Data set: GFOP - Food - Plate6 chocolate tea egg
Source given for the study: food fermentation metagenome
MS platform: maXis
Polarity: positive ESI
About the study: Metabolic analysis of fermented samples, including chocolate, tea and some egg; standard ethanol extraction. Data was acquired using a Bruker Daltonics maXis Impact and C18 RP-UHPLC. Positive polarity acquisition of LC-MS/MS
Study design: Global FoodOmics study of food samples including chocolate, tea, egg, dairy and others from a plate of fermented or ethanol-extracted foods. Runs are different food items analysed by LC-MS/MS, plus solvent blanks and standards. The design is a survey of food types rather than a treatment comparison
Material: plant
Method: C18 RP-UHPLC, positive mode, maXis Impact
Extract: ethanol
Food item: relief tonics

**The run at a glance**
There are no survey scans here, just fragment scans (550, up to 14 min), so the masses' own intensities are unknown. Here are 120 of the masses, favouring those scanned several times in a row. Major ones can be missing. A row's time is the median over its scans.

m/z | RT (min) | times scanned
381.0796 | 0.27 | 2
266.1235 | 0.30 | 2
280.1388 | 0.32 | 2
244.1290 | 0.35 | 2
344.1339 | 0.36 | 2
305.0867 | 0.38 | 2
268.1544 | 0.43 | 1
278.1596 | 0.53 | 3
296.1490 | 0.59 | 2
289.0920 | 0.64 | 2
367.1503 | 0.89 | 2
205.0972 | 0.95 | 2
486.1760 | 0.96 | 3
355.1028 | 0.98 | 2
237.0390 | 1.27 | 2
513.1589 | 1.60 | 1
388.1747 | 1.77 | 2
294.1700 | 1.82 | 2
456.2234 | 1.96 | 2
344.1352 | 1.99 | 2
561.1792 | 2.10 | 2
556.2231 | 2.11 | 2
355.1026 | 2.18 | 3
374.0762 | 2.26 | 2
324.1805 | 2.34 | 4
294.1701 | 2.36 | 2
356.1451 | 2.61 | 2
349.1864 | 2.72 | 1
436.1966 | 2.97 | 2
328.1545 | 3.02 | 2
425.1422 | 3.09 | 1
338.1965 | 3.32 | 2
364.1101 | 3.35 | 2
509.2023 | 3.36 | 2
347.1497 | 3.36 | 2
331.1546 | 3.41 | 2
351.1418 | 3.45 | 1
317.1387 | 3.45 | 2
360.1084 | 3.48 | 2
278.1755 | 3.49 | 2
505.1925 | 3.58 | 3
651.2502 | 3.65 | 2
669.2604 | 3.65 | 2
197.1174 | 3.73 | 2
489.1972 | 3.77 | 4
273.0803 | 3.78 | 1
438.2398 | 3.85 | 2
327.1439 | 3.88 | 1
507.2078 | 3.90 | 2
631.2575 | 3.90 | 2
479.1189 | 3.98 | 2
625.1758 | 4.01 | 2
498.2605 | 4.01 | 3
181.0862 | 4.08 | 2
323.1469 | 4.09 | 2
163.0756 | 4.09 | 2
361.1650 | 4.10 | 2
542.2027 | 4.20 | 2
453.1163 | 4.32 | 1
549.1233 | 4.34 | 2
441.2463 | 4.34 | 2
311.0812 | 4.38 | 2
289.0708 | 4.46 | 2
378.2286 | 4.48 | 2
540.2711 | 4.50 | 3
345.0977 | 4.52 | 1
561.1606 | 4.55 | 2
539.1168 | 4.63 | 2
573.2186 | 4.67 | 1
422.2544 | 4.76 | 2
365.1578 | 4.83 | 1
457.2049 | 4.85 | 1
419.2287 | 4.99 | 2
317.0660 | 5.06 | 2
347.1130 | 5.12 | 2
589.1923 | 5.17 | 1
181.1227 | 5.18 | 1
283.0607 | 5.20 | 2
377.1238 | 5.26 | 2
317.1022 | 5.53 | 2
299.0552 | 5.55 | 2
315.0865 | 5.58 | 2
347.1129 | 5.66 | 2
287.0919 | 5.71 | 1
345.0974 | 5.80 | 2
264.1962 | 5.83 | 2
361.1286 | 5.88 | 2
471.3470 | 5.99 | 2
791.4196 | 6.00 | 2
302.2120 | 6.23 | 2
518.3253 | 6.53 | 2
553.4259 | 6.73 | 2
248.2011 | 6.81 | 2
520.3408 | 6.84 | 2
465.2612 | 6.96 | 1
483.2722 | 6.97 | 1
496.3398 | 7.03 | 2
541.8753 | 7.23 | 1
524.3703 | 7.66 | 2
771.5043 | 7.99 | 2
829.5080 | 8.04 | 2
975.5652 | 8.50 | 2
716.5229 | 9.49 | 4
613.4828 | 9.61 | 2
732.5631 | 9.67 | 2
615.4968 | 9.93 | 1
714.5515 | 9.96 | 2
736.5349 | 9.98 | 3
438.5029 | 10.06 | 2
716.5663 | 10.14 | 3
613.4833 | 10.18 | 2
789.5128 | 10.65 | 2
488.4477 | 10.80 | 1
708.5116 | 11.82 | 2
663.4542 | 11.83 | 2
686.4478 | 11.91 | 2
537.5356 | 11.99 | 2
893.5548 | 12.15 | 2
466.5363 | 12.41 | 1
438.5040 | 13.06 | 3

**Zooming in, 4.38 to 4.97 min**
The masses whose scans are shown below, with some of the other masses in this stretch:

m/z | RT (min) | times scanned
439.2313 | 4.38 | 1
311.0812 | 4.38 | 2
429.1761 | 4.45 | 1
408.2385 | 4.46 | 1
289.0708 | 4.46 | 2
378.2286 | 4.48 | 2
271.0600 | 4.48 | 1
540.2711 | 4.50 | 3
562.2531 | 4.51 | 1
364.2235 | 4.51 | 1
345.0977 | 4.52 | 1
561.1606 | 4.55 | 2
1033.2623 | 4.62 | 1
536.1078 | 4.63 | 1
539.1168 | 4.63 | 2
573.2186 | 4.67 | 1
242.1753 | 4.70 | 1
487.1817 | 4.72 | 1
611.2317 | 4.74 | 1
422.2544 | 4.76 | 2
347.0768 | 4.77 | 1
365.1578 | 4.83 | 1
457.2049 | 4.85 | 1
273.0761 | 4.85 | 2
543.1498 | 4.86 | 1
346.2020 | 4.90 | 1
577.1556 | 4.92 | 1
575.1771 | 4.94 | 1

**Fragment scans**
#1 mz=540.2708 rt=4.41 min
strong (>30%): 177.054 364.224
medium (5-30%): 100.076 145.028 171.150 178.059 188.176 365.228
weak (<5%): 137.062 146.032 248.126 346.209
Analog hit: Diferuloyl putrescine | COc1cc(C=CC(=O)NCCCCNC(=O)C=Cc2ccc(O)c(OC)c2)ccc1O | [M+H]+ | delta +99.0684 | +C5H9NO. Likely C29H37N3O7, observed as [M+H]+. Reads as a valine-size residue added. The link is tentative.
Fragment ions: 145.028 = C9H5O2+ | 177.054 = C10H9O3+ | 364.224 = C19H30N3O4+

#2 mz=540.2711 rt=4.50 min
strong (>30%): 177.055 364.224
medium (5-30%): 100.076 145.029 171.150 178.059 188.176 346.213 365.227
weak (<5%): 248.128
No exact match. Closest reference: Diferuloyl putrescine, COc1cc(C=CC(=O)NCCCCNC(=O)C=Cc2ccc(O)c(OC)c2)ccc1O ([M+H]+ 441.2020), shifted by +99.0684 (+C5H9NO). That gives C29H37N3O7 ([M+H]+). Probably a valine-size residue added; the site is not known. The link is tentative.
Fragment ions: 145.029 = C9H5O2+ | 177.055 = C10H9O3+ | 248.128 = C14H18NO3+ | 364.224 = C19H30N3O4+

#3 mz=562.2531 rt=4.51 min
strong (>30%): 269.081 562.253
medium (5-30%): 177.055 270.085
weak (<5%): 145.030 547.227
Comes out with scan 1, and the two masses fit one molecule, C29H37N3O7, as [M+H]+ there and [M+Na]+ here. That would make the ion C29H37N3NaO7+.
Fragment ions: 177.055 = C10H9O3+ | 269.081 = C16H13O4+ | 562.253 = C29H37N3NaO7+ (precursor)

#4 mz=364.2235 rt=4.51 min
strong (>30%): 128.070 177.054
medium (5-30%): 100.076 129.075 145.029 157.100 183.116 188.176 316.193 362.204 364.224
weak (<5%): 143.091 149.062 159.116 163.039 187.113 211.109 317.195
Best ion formula, uncertain: C19H30N3O4+. (p = 0.56).
Fragment ions: 100.076 = C5H10NO+ | 128.070 = C6H10NO2+ | 145.029 = C9H5O2+ | 159.116 = C12H15+ | 177.054 = C8H7N3O2+• | 183.116 = C14H15+ | 187.113 = C13H15O+ | 188.176 = C9H22N3O+ | 364.224 = C19H30N3O4+ (precursor)

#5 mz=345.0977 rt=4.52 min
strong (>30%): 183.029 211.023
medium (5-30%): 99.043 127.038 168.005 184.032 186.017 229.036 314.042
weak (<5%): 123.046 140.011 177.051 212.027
Likely formula C18H16O7 ([M+H]+, ion C18H17O7+). (p = 0.82).
Fragment ions: 99.043 = C5H7O2+ | 127.038 = C6H7O3+ | 183.029 = C8H7O5+

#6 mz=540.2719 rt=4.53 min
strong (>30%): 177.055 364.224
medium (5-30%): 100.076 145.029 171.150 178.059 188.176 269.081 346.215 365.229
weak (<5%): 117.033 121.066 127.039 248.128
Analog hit: Diferuloyl putrescine | COc1cc(C=CC(=O)NCCCCNC(=O)C=Cc2ccc(O)c(OC)c2)ccc1O | [M+H]+ | delta +99.0684 | +C5H9NO. That gives C29H37N3O7 ([M+H]+). Probably a valine-size residue added; the site is not known. Treat the relationship as a lead only.
Fragment ions: 117.033 = C8H5O+ | 145.029 = C9H5O2+ | 177.055 = C10H9O3+ | 248.128 = C14H18NO3+ | 364.224 = C19H30N3O4+

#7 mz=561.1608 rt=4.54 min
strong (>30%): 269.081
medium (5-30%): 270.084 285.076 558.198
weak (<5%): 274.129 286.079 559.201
Likely formula C27H28O13 ([M+H]+, ion C27H29O13+). (p = 0.83). Likely class: Isoflavonoids.
Fragment ions: 269.081 = C16H13O4+ | 285.076 = C16H13O5+

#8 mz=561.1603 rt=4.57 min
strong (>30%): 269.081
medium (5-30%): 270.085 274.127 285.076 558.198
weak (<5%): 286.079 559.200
Likely formula C27H28O13 ([M+H]+, ion C27H29O13+). (p = 0.83). Likely class: Isoflavonoids.
Fragment ions: 269.081 = C16H13O4+ | 285.076 = C16H13O5+

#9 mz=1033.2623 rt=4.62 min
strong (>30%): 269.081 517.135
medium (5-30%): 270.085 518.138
Ion formula C50H49O24+; adduct and structure open. (p = 0.99). Likely class: Isoflavonoids.
Fragment ions: 269.081 = C16H13O4+ | 517.135 = C25H25O12+

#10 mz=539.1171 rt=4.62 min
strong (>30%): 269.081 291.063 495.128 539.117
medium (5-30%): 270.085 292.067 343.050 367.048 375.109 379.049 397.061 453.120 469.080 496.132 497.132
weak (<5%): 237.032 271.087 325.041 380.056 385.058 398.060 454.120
[M+Na]+ of C25H24O12; a weak lead is 6'-Malonyl Ononin, COc1ccc(-c2coc3cc(OC4OC(COC(=O)CC(=O)O)C(O)C(O)C4O)ccc3c2=O)cc1 or something close to it. (p = 0.60). Likely class: Isoflavonoids.
Fragment ions: 269.081 = C16H13O4+ | 291.063 = C16H12NaO4+ | 375.109 = C19H19O8+ | 453.120 = C24H21O9+ loss of CH3NaO3 | 495.128 = C24H24NaO10+ loss of CO2 | 539.117 = C25H24NaO12+ (precursor)

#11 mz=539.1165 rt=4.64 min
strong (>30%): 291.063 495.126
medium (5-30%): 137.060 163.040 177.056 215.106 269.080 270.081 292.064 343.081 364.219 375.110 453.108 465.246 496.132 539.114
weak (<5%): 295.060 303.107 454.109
[M+Na]+ of C25H24O12; a weak lead is 6'-Malonyl Ononin, COc1ccc(-c2coc3cc(OC4OC(COC(=O)CC(=O)O)C(O)C(O)C4O)ccc3c2=O)cc1 or something close to it. (p = 0.57). Likely class: Isoflavonoids.
Fragment ions: 137.060 = C8H9O2+ | 163.040 = C9H7O3+ | 215.106 = C14H15O2+ | 269.080 = C14H14NaO4+ | 291.063 = C16H12NaO4+ | 343.081 = C18H15O7+ | 495.126 = C24H24NaO10+ loss of CO2 | 539.114 = C25H24NaO12+ (precursor)

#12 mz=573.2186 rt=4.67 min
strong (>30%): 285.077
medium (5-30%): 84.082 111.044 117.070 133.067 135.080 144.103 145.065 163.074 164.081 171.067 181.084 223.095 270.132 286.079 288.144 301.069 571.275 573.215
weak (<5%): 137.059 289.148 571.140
By mass alone: 171.067 C9H7N4+, 135.080 C9H11O+, 117.070 C9H9+, 111.044 C6H7O2+.

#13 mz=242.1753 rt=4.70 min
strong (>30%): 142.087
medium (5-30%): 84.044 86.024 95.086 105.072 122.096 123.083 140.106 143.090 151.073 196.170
Ion formula C13H24NO3+; adduct and structure open. (p = 0.94).
Fragment ions: 84.044 = C4H6NO+ | 86.024 = C3H4NO2+ | 95.086 = C7H11+ | 122.096 = C8H12N+ | 142.087 = C7H12NO2+ | 196.170 = C12H22NO+ loss of CH2O2

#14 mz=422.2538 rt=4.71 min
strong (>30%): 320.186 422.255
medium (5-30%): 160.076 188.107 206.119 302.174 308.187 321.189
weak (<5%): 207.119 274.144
Best ion formula, uncertain: C23H36NO6+. (p = 0.60).
Fragment ions: 160.076 = C10H10NO+ | 188.107 = C12H14NO+ | 274.144 = C16H20NO3+ | 308.187 = C17H26NO4+ | 320.186 = C18H26NO4+ | 422.255 = C23H36NO6+ (precursor)

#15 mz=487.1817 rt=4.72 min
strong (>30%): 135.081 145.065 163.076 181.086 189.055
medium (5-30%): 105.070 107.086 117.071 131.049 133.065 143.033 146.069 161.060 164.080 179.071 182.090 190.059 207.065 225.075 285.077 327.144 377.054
Likely formula C22H30O12 ([M+H]+, ion C22H31O12+). (p = 0.82).
Fragment ions: 105.070 = C8H9+ | 107.086 = C8H11+ | 117.071 = C9H9+ | 131.049 = C9H7O+ | 133.065 = C9H9O+ | 135.081 = C9H11O+ | 143.033 = C6H7O4+ | 145.065 = C10H9O+ | 161.060 = C10H9O2+ | 163.076 = C10H11O2+ | 179.071 = C10H11O3+ | 181.086 = C10H13O3+ | 189.055 = C11H9O3+ | 207.065 = C11H11O4+ | 225.075 = C11H13O5+ | 327.144 = C16H23O7+

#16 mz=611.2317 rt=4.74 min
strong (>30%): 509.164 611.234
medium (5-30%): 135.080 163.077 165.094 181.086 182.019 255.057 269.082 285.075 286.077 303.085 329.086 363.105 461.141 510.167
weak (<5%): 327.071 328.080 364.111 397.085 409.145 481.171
Likely formula C27H40O14 ([M+Na]+, ion C27H40NaO14+). (p = 0.94). Likely class: Prenol lipids.
Fragment ions: 135.080 = C9H11O+ | 181.086 = C10H13O3+ | 269.082 = C16H13O4+ | 285.075 = C16H13O5+ | 303.085 = C14H16NaO6+ | 327.071 = C14H15O9+ | 329.086 = C12H18NaO9+ | 363.105 = C16H20NaO8+ | 461.141 = C21H26NaO10+ | 481.171 = C23H29O11+ | 509.164 = C22H30NaO12+ | 611.234 = C27H40NaO14+ (precursor)

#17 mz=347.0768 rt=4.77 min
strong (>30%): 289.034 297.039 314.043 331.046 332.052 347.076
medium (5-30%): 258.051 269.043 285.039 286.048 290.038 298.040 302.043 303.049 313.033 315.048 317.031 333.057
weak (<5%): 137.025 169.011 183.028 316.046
[M+H]+, C17H14O8, c1(OC)c(-c2ccc(O)c(O)c2)oc2cc(O)c(OC)c(O)c2c1=O, Axillarin [level 2]. Belongs to Flavonoids.
Fragment ions: 285.039 = C15H9O6+ loss of C2H6O2 | 286.048 = C15H10O6+• | 289.034 = C14H9O7+ loss of C3H6O | 297.039 = C16H9O6+ | 302.043 = C15H10O7+• | 303.049 = C15H11O7+ loss of C2H4O | 314.043 = C16H10O7+• | 331.046 = C16H11O8+ loss of CH4 | 332.052 = C16H12O8+• | 347.076 = C17H15O8+ (precursor)

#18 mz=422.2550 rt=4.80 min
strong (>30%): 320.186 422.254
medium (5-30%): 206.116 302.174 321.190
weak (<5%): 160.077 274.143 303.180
Best ion formula, uncertain: C23H36NO6+. (p = 0.60).
Fragment ions: 320.186 = C18H26NO4+ | 422.254 = C23H36NO6+ (precursor)

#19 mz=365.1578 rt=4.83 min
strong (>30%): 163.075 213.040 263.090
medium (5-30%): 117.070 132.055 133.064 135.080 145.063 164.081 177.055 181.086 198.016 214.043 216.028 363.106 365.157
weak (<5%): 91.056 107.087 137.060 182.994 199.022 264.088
By mass alone: 135.080 C9H11O+, 117.070 C9H9+. Ranked ion formulas (unconfirmed): C17H26NaO7+, score 0.08.

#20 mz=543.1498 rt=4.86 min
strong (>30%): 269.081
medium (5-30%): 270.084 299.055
Ion formula C27H27O12+; adduct and structure open. (p = 0.91).
Fragment ions: 269.081 = C16H13O4+ | 299.055 = C16H11O6+

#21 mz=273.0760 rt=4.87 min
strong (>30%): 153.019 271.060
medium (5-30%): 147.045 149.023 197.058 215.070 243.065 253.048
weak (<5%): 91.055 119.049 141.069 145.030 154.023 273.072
Likely formula C15H12O5 ([M+H]+, ion C15H13O5+).

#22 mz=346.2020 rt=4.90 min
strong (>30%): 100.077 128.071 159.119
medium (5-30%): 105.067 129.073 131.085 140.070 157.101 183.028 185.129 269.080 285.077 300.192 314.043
Best ion formula, uncertain: C20H28NO4+. (p = 0.85).
Fragment ions: 128.071 = C6H10NO2+ | 131.085 = C10H11+ | 157.101 = C12H13+

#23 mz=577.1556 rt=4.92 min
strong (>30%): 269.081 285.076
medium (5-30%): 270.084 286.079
Ion formula C27H29O14+; adduct and structure open. (p = 0.91).
Fragment ions: 269.081 = C16H13O4+ | 285.076 = C16H13O5+

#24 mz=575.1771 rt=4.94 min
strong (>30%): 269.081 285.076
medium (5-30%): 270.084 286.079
Best ion formula, uncertain: C28H31O13+. (p = 0.72).
Fragment ions: 269.081 = C16H13O4+ | 285.076 = C16H13O5+

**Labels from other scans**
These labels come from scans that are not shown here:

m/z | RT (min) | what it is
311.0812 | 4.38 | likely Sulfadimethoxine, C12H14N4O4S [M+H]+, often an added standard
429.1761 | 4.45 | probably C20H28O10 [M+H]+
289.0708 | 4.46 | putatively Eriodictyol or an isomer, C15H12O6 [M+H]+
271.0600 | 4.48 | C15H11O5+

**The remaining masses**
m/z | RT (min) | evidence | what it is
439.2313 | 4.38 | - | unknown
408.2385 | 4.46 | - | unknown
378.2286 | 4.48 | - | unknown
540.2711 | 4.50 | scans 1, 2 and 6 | probably C29H37N3O7 [M+H]+
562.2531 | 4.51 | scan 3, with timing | probably [M+Na]+ of the molecule that gives 540.2711 (C29H37N3O7)
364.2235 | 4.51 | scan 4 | tentatively C19H30N3O4+
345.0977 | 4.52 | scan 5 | probably C18H16O7 [M+H]+
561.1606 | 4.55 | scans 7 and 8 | probably C27H28O13 [M+H]+
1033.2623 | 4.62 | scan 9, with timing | probably [2M+H]+ of the molecule that gives 539.1168 (tentatively 6'-Malonyl Ononin or an isomer)
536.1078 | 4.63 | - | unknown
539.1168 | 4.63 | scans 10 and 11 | tentatively 6'-Malonyl Ononin or an isomer, C25H24O12 [M+Na]+
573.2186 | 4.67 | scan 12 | unknown
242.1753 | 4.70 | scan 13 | C13H24NO3+
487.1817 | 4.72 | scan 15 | probably C22H30O12 [M+H]+
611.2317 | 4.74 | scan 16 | probably C27H40O14 [M+Na]+
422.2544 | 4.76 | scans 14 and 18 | tentatively C23H36NO6+
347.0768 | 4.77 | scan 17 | putatively Axillarin, C17H14O8 [M+H]+
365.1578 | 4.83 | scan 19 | unknown
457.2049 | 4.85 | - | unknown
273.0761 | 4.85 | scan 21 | probably C15H12O5 [M+H]+
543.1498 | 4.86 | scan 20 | C27H27O12+
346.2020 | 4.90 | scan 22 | tentatively C20H28NO4+
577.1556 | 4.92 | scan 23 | C27H29O14+
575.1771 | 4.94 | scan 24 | tentatively C28H31O13+

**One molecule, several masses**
- At 4.50 min, 2 masses probably come from one molecule, C29H37N3O7: 540.2711 [M+H]+ and 562.2531 [M+Na]+.
- At 4.63 min, 2 masses probably come from one molecule, tentatively 6'-Malonyl Ononin or an isomer (C25H24O12): 539.1168 [M+Na]+ and 1033.2623 [2M+H]+.